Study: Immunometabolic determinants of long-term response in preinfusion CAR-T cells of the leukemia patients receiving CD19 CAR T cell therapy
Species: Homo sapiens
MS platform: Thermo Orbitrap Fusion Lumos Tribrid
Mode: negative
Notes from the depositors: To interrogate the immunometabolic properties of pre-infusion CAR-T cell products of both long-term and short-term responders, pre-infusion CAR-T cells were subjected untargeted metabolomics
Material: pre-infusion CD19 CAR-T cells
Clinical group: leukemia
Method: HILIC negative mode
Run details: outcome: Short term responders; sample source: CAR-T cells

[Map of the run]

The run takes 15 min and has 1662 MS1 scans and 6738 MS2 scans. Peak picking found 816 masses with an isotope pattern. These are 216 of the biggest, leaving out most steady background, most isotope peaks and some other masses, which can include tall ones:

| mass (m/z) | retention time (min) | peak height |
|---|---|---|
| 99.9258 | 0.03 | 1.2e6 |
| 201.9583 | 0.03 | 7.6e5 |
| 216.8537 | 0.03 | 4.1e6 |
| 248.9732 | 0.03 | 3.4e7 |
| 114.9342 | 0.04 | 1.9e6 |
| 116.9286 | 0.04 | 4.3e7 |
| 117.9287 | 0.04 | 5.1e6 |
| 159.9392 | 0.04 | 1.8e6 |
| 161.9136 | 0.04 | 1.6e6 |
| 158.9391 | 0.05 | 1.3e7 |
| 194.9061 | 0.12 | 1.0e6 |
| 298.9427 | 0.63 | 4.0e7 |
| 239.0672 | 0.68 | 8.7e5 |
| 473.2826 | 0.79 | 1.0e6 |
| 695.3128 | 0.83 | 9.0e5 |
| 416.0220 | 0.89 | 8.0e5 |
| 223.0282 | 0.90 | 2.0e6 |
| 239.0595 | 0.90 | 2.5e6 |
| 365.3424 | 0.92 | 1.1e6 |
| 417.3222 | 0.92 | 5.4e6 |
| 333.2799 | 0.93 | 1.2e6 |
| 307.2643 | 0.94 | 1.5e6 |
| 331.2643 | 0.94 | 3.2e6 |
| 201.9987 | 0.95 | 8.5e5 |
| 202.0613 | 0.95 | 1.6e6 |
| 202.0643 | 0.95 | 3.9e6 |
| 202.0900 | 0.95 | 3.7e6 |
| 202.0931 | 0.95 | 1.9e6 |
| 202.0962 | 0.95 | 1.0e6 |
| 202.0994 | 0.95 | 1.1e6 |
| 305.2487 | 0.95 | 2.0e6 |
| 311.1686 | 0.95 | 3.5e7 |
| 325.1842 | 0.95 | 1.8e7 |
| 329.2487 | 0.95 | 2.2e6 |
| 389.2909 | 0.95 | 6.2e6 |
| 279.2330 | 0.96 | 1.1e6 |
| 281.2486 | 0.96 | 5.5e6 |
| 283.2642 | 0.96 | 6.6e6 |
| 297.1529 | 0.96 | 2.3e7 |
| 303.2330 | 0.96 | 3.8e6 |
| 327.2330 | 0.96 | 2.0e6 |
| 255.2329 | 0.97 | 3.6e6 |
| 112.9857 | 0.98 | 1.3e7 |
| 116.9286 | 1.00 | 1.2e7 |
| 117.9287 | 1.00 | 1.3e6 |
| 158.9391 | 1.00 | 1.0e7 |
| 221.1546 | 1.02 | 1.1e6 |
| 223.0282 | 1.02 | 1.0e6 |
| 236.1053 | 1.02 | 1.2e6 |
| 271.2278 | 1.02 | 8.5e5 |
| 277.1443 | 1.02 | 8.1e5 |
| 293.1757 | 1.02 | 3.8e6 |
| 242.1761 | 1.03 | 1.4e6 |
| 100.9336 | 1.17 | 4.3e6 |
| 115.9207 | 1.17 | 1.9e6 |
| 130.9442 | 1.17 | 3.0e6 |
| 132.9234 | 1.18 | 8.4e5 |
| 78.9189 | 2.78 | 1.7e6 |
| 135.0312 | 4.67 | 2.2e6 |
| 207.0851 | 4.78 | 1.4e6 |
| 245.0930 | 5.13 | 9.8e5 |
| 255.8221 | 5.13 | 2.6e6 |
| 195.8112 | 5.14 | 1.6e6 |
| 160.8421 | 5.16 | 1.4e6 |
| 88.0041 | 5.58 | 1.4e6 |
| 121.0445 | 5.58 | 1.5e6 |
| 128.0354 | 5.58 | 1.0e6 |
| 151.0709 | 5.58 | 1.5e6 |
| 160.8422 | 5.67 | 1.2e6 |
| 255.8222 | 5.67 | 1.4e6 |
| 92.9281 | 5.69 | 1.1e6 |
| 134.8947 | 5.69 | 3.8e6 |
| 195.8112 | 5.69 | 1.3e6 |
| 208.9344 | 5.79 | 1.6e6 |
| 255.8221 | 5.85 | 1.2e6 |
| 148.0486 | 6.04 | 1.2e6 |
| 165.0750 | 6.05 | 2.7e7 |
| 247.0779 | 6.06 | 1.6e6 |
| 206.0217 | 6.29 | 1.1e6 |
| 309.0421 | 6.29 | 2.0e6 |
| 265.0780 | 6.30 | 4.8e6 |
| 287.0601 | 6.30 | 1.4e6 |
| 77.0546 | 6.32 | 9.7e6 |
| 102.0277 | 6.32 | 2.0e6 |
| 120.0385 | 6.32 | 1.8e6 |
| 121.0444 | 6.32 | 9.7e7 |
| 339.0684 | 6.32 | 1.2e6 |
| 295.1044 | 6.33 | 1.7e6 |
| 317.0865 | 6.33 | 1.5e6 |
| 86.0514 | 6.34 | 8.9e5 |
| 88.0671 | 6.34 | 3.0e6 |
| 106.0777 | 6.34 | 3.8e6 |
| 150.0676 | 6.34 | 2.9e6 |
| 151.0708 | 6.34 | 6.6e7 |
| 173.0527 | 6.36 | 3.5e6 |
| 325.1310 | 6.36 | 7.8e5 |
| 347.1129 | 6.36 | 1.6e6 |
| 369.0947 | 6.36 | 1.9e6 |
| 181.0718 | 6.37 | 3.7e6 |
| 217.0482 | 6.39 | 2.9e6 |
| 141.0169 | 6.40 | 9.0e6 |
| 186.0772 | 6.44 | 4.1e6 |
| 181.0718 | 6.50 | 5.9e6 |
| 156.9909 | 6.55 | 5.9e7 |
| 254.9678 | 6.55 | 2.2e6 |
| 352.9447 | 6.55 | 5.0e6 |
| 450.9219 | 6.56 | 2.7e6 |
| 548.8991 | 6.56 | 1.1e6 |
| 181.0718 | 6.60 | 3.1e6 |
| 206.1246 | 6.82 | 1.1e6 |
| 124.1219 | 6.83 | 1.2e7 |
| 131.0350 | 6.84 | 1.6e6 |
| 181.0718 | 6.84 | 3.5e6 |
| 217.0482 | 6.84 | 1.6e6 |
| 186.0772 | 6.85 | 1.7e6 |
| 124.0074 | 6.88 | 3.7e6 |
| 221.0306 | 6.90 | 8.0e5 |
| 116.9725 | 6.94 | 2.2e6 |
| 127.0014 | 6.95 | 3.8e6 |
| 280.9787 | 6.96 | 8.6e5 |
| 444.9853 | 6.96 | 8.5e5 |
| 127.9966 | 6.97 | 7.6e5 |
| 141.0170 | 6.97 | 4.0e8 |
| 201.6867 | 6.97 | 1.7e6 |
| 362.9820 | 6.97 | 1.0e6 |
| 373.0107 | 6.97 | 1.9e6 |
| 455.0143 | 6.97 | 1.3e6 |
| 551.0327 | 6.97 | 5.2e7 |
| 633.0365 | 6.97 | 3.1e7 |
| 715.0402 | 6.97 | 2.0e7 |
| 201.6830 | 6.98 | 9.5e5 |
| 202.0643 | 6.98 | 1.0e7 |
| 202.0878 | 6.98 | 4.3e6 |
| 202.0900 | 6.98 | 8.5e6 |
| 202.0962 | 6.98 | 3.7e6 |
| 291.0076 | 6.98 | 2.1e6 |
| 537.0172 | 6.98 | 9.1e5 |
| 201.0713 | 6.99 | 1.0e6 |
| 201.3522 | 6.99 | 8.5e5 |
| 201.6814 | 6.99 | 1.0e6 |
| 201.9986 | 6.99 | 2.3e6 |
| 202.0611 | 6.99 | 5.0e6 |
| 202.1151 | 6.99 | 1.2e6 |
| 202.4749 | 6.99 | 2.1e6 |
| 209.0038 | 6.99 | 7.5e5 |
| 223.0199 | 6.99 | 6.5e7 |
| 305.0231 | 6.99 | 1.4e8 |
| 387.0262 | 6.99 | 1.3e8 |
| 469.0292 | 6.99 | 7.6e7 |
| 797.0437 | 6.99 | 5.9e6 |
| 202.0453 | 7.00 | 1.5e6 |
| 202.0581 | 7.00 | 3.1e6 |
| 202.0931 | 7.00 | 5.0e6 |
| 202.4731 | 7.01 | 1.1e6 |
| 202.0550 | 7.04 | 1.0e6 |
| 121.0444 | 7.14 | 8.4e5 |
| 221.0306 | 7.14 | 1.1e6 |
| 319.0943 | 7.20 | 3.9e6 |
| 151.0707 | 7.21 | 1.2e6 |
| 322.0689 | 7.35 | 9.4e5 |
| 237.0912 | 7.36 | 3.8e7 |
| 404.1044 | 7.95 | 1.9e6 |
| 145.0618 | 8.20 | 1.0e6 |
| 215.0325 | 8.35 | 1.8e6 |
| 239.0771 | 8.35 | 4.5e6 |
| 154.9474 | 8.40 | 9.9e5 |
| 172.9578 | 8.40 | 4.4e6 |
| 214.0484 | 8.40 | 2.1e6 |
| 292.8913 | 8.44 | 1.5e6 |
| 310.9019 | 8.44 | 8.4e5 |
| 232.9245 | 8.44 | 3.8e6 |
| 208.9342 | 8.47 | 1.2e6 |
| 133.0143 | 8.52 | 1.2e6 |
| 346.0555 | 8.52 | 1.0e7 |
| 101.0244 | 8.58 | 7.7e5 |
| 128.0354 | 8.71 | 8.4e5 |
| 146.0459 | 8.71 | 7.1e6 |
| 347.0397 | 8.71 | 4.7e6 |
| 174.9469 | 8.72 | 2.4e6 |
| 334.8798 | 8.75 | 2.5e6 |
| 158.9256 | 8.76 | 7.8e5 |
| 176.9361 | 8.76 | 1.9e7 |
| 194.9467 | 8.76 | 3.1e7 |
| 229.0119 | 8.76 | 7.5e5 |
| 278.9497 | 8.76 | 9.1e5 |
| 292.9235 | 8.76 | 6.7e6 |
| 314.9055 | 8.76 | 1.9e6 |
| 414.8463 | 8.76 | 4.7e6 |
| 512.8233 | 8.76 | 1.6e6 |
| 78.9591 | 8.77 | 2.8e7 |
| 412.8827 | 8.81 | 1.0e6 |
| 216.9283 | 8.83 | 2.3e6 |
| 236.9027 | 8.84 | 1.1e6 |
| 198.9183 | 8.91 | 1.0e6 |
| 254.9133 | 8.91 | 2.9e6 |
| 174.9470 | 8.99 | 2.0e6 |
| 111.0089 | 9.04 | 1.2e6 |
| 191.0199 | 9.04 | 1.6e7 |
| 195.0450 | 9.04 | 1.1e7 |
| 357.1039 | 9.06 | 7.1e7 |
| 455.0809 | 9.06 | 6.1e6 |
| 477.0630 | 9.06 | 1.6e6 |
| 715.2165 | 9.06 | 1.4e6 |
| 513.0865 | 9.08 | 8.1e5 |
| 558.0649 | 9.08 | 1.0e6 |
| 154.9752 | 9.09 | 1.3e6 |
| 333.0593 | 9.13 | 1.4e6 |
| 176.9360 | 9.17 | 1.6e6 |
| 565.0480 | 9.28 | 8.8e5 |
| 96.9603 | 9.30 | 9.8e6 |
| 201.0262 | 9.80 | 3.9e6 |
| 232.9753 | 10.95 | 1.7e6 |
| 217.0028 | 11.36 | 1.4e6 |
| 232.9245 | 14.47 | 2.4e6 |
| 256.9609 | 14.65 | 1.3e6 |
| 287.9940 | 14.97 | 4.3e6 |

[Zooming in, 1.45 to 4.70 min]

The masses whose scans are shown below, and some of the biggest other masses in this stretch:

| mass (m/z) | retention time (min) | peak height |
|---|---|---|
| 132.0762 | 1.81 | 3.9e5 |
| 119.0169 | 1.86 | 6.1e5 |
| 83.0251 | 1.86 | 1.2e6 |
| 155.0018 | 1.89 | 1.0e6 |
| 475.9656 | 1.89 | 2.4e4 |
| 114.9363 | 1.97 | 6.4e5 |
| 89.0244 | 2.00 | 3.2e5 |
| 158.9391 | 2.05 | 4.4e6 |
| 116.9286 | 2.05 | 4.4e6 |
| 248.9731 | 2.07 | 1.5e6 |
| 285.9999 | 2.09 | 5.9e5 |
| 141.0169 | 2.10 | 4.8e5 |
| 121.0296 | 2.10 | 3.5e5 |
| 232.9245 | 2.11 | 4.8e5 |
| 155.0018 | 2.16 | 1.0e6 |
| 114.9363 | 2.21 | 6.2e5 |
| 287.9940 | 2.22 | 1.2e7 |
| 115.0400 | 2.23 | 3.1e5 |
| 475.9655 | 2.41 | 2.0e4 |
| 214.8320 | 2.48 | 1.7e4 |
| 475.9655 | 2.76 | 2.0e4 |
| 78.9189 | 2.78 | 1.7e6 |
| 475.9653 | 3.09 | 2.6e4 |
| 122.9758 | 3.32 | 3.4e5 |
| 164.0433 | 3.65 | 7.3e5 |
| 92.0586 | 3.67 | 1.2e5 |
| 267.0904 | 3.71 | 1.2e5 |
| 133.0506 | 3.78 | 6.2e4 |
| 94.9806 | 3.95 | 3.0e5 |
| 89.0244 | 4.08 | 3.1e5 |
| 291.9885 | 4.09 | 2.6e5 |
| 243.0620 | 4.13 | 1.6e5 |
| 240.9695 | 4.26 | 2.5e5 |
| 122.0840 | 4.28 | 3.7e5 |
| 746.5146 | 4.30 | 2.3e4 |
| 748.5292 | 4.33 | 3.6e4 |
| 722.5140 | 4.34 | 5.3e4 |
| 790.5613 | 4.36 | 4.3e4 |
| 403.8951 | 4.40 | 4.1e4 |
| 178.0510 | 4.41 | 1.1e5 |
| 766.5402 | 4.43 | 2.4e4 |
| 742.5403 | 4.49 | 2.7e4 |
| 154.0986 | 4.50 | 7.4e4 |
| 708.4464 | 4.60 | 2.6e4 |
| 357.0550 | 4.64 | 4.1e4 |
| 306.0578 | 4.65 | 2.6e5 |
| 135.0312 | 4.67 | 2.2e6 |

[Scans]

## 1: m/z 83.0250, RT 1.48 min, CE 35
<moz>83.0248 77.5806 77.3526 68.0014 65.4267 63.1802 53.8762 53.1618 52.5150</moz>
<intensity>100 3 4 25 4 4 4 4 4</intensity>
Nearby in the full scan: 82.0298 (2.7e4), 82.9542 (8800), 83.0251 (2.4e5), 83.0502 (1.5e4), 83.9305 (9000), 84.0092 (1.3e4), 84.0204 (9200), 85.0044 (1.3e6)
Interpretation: The ion is C3H3N2O-. A better scan would help confirm this.

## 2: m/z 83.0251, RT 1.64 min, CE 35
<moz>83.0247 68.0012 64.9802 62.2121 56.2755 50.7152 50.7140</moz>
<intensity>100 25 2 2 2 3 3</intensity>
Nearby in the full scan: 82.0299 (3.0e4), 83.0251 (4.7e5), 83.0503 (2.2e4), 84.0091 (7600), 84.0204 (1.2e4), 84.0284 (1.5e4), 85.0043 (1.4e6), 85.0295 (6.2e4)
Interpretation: C3H3N2O-; most likely C3H4N2O as [M-H]-. No structure assigned. A better scan would help confirm this.
Peaks: 68.0012 C2N2O-• | 83.0247 C3H3N2O- precursor
Possible structures for C3H4N2O [M-H]- (probability): 0.26 1,3-Dihydroimidazol-2-one, O=c1[nH]cc[nH]1 | 0.74 other

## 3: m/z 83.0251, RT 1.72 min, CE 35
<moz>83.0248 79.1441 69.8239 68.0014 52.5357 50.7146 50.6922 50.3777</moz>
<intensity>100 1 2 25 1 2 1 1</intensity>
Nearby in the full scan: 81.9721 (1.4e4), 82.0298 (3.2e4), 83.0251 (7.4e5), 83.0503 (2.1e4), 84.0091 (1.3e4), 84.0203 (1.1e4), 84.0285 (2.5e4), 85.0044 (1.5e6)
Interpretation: C3H3N2O-; most likely C3H4N2O as [M-H]-. No structure assigned. A better scan would help confirm this.
Peaks: 68.0014 C2N2O-• | 83.0248 C3H3N2O- precursor
Possible structures for C3H4N2O [M-H]- (probability): 0.13 1,3-Dihydroimidazol-2-one, O=c1[nH]cc[nH]1 | 0.87 other

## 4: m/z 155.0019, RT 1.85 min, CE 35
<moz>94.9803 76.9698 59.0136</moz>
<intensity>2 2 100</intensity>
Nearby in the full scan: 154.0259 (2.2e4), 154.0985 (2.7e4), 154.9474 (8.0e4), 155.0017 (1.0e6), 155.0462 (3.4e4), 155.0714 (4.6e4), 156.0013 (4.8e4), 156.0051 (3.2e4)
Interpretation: Tentative composition C3H7O5S-. This spectrum alone may not be enough to confirm it.
Peaks: 59.0136 C2H3O2- loss of CH4O3S
Possible structures for C3H8O5S [M-H]- (probability): 0.45 LLQ, O=S(=O)(O)CC(O)CO | 0.03 2,2-dihydroxypropane-1-sulfonic acid, CC(O)(O)CS(=O)(=O)O | 0.52 other

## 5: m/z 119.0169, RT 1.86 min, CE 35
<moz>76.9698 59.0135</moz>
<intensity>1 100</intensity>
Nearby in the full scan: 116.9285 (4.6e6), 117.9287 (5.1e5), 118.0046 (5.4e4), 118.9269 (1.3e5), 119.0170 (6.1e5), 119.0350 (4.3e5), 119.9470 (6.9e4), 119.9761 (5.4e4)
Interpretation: C4H7O2S-; most likely C4H8O2S as [M-H]-. No structure assigned. The spectrum may be mixed.
Peaks: 59.0135 C2H3O2- loss of C2H4S
Possible structures for C4H8O2S [M-H]- (probability): 0.21 3-(Methylthio)propionic acid, CSCCC(=O)O | 0.03 2-sulfanylethyl acetate, CC(=O)OCCS | 0.76 other

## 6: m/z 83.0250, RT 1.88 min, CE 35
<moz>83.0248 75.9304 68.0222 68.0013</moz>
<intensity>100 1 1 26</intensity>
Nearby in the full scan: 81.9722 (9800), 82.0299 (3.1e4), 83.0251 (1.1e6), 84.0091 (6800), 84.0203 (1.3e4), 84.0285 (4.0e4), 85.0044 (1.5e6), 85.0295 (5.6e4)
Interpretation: C3H3N2O-; most likely C3H4N2O as [M-H]-. No structure assigned.
Peaks: 68.0013 C2N2O-• | 83.0248 C3H3N2O- precursor
Possible structures for C3H4N2O [M-H]- (probability): 0.28 1,3-Dihydroimidazol-2-one, O=c1[nH]cc[nH]1 | 0.72 other

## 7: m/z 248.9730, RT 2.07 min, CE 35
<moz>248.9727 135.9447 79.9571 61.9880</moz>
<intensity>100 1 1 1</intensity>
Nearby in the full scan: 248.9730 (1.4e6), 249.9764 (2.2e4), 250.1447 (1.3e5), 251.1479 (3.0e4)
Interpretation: Reads as inorganic or metal-containing ion. A better scan would help confirm this.

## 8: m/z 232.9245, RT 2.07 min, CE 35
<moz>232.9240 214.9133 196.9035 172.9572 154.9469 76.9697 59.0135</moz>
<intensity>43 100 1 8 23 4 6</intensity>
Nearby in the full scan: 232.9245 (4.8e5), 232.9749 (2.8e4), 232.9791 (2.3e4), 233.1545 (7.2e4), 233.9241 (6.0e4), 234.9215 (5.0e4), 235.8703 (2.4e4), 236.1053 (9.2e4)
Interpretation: Reads as inorganic or metal-containing ion.

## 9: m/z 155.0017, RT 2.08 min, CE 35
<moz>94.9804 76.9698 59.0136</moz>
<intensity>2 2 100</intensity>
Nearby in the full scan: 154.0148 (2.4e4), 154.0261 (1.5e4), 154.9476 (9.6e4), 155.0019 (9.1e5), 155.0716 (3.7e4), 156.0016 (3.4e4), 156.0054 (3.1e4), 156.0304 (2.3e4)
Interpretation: Tentative composition C3H7O5S-. This spectrum alone may not be enough to confirm it.
Peaks: 59.0136 C2H3O2- loss of CH4O3S
Possible structures for C3H8O5S [M-H]- (probability): 0.45 LLQ, O=S(=O)(O)CC(O)CO | 0.03 2,2-dihydroxypropane-1-sulfonic acid, CC(O)(O)CS(=O)(=O)O | 0.52 other

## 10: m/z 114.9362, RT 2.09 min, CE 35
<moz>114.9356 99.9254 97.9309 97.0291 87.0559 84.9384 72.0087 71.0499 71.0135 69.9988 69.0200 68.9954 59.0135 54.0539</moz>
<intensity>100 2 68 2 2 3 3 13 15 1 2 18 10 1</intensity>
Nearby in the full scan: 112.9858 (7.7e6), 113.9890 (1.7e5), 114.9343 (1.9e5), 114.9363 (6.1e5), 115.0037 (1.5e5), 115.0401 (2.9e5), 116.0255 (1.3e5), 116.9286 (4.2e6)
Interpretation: No confident formula. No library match. The spectrum may be mixed.

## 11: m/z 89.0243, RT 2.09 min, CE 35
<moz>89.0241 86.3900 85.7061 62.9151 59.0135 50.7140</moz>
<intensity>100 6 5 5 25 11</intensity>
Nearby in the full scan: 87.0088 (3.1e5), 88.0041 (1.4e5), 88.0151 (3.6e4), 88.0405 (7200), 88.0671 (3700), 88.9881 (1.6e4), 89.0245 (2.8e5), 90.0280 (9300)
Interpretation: The ion is C3H5O3-. A better scan would help confirm this.

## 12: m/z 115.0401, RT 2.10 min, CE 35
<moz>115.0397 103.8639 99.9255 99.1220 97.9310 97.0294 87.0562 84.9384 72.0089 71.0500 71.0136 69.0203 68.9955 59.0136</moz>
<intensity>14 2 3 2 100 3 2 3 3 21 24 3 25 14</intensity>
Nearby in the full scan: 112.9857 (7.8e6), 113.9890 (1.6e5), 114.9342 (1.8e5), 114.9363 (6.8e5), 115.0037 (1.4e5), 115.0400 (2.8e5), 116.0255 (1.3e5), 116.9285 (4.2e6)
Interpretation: The ion is C5H7O3-. The spectrum may be mixed.

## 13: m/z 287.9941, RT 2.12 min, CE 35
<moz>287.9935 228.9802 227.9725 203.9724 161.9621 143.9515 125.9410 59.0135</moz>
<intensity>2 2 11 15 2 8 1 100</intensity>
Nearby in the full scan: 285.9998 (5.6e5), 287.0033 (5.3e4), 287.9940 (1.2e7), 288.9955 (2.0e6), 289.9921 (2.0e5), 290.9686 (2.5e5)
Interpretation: Precursor loses C2H4O2 to 227.9725. Fragments with one fitting formula: 59.0135 C2H3O2-. Tentative formulas, best first: C8H8N3O5P2- 0.12. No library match.

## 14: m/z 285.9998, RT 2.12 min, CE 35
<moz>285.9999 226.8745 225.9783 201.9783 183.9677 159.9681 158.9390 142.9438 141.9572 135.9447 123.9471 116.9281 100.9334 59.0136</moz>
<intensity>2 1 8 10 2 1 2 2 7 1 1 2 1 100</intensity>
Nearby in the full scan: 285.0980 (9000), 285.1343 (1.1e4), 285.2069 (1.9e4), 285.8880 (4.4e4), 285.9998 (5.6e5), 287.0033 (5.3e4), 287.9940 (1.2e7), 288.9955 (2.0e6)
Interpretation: Fragments with one fitting formula: 59.0136 C2H3O2-. Tentative formulas, best first: C6H10ClN3O6P- 0.09. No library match.

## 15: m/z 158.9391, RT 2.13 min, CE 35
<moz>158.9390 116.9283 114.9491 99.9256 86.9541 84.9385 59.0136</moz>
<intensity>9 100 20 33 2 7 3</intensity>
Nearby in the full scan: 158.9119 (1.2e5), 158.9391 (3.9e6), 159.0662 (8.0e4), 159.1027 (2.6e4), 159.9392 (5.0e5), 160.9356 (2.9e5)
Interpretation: Reads as inorganic or metal-containing ion.

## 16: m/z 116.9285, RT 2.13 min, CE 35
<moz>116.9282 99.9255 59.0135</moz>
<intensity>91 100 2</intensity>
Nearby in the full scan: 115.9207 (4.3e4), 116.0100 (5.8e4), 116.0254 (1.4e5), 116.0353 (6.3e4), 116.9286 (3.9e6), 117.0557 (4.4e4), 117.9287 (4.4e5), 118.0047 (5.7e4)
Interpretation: Reads as inorganic or metal-containing ion. A better scan would help confirm this.

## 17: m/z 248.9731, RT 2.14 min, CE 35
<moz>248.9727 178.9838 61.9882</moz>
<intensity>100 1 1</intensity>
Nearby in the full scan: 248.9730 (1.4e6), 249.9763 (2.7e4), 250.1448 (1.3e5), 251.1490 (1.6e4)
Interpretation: Reads as inorganic or metal-containing ion. A better scan would help confirm this.

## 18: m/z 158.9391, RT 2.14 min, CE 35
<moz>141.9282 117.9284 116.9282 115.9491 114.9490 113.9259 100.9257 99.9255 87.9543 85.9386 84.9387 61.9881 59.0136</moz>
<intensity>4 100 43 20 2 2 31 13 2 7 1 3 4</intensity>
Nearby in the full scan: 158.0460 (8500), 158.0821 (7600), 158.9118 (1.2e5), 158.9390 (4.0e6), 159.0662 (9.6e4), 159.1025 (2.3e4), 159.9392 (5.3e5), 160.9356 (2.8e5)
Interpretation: Reads as inorganic or metal-containing ion.

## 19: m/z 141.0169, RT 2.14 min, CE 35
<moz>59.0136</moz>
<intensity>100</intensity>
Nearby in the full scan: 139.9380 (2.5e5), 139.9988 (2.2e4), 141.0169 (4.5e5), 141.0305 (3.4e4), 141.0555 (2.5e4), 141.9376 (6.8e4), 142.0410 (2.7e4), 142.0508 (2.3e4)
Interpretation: C4H6NaO4-; most likely C4H8O4 as [M+Na-2H]-. No structure assigned. Another ion of the same compound would help confirm this.
Peaks: 59.0136 C2H3O2- loss of C2H3NaO2

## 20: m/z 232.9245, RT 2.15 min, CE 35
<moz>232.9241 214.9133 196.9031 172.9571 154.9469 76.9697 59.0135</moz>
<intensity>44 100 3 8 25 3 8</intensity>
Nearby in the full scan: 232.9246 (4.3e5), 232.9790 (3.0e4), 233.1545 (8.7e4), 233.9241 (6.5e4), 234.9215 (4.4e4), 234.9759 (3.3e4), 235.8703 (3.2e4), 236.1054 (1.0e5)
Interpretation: Reads as inorganic or metal-containing ion.

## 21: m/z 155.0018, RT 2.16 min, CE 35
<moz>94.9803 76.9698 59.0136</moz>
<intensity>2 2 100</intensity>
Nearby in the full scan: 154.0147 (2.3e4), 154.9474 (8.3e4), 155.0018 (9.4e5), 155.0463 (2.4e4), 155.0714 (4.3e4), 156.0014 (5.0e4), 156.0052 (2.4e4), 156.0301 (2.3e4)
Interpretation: Tentative composition C3H7O5S-. This spectrum alone may not be enough to confirm it.
Peaks: 59.0136 C2H3O2- loss of CH4O3S
Possible structures for C3H8O5S [M-H]- (probability): 0.45 LLQ, O=S(=O)(O)CC(O)CO | 0.03 2,2-dihydroxypropane-1-sulfonic acid, CC(O)(O)CS(=O)(=O)O | 0.52 other

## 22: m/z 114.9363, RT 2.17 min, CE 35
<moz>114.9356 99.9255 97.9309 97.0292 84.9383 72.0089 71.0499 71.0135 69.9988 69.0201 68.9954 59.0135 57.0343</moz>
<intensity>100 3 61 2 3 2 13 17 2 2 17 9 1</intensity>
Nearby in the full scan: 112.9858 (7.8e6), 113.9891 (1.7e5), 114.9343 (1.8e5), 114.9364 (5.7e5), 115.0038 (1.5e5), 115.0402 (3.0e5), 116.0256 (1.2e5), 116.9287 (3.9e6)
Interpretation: No confident formula. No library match. The spectrum may be mixed.

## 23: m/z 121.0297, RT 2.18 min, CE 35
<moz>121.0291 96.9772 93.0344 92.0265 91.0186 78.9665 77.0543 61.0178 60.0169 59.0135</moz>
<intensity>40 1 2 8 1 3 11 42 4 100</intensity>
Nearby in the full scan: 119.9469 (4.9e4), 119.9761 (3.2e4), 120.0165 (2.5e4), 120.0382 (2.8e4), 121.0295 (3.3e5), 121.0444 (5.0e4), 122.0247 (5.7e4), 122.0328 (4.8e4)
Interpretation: C7H5O2-; most likely C7H6O2 as [M-H]-. No structure assigned.

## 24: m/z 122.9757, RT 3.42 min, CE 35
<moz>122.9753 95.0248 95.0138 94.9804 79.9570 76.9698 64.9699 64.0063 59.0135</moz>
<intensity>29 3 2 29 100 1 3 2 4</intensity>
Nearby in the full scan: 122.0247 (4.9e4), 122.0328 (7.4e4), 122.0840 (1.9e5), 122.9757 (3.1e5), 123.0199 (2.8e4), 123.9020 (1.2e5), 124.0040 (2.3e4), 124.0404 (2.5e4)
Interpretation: The ion is C2H3O4S-. Likely class: Organic sulfonic acids and derivatives.
Peaks: 94.9804 CH3O3S- loss of CO | 122.9753 C2H3O4S- precursor

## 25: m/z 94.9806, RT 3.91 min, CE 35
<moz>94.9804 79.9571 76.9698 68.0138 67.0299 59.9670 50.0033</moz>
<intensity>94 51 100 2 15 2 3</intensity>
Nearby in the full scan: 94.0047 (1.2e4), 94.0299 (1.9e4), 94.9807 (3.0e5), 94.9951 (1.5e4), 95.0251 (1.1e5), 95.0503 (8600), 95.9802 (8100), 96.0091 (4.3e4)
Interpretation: The ion is CH3O3S-. May be an in-source fragment.
Peaks: 76.9698 CHO2S- loss of H2O | 94.9804 CH3O3S- precursor

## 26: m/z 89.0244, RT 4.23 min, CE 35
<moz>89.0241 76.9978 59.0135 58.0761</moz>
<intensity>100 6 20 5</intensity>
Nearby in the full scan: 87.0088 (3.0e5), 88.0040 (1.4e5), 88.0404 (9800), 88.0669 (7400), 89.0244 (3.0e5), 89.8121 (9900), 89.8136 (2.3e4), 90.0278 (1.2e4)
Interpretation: C3H5O3-; most likely C3H6O3 as [M-H]-. No structure assigned.
Peaks: 59.0135 C2H3O2- loss of CH2O | 89.0241 C3H5O3- precursor
Possible structures for C3H6O3 [M-H]- (probability): 0.36 3-hydroxypropionic acid, O=C(O)CCO | 0.10 Methoxyacetic acid, COCC(=O)O | 0.08 2-methyloxirane-2,3-diol, CC1(O)OC1O | 0.46 other

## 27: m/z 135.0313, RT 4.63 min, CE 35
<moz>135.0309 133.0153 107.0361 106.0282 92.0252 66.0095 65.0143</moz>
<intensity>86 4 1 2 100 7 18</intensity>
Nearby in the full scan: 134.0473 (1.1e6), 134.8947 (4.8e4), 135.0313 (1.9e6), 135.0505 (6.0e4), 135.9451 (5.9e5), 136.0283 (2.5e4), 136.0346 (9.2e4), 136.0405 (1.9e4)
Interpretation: The ion is C5H3N4O-. Likely class: Imidazopyrimidines.
Peaks: 65.0143 C3HN2- loss of C2H2N2O | 92.0252 C4H2N3- loss of HNCO | 135.0309 C5H3N4O- precursor

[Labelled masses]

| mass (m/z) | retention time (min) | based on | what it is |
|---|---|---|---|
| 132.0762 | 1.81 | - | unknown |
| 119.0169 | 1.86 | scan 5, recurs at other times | probably C4H8O2S [M-H]- (the spectrum may be mixed) (perhaps background, or a peak's tail) |
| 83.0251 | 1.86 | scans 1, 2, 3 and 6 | probably C3H4N2O [M-H]- |
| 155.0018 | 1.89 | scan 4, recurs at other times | tentatively C3H7O5S- (perhaps background, or a peak's tail) |
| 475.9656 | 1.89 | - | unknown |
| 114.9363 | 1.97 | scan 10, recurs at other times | unknown (perhaps background, or a peak's tail) |
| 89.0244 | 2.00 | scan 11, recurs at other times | probably C3H5O3- (perhaps background, or a peak's tail) |
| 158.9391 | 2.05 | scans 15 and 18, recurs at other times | probably an inorganic or metal-containing ion (perhaps background, or a peak's tail) |
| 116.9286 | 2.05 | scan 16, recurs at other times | probably an inorganic or metal-containing ion (perhaps background, or a peak's tail) |
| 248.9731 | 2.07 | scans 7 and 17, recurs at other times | probably an inorganic or metal-containing ion (perhaps background, or a peak's tail) |
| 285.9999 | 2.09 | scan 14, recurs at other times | unknown (perhaps background, or a peak's tail) |
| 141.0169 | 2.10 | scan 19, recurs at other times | probably C4H8O4 [M+Na-2H]- (perhaps background, or a peak's tail) |
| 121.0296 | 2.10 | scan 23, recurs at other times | probably C7H6O2 [M-H]- (perhaps background, or a peak's tail) |
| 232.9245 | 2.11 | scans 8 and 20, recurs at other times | probably an inorganic or metal-containing ion (perhaps background, or a peak's tail) |
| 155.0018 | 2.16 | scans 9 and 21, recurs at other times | tentatively C3H7O5S- (perhaps background, or a peak's tail) |
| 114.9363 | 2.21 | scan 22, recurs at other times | unknown (perhaps background, or a peak's tail) |
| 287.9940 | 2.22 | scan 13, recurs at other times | unknown (perhaps background, or a peak's tail) |
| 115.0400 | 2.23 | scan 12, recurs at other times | probably C5H7O3- (the spectrum may be mixed) (perhaps background, or a peak's tail) |
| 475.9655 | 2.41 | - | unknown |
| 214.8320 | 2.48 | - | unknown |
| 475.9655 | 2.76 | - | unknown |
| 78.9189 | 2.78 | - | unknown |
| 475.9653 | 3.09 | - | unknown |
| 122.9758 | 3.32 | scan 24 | C2H3O4S- |
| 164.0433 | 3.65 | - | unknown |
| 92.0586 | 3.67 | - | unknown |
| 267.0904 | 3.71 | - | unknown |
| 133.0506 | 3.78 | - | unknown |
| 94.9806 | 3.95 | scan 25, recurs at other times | probably CH3O3S- (perhaps background, or a peak's tail) |
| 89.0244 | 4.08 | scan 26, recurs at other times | probably C3H6O3 [M-H]- (perhaps background, or a peak's tail) |
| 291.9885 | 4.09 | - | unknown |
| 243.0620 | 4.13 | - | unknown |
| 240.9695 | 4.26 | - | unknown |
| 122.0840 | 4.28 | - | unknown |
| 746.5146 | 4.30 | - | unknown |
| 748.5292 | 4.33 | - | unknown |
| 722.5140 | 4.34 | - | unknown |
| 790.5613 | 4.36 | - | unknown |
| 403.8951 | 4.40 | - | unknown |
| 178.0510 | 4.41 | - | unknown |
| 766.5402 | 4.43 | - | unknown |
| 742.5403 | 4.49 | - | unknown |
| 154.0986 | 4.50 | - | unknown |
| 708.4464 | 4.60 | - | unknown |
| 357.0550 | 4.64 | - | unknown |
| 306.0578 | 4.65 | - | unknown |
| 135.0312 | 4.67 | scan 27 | C5H3N4O- |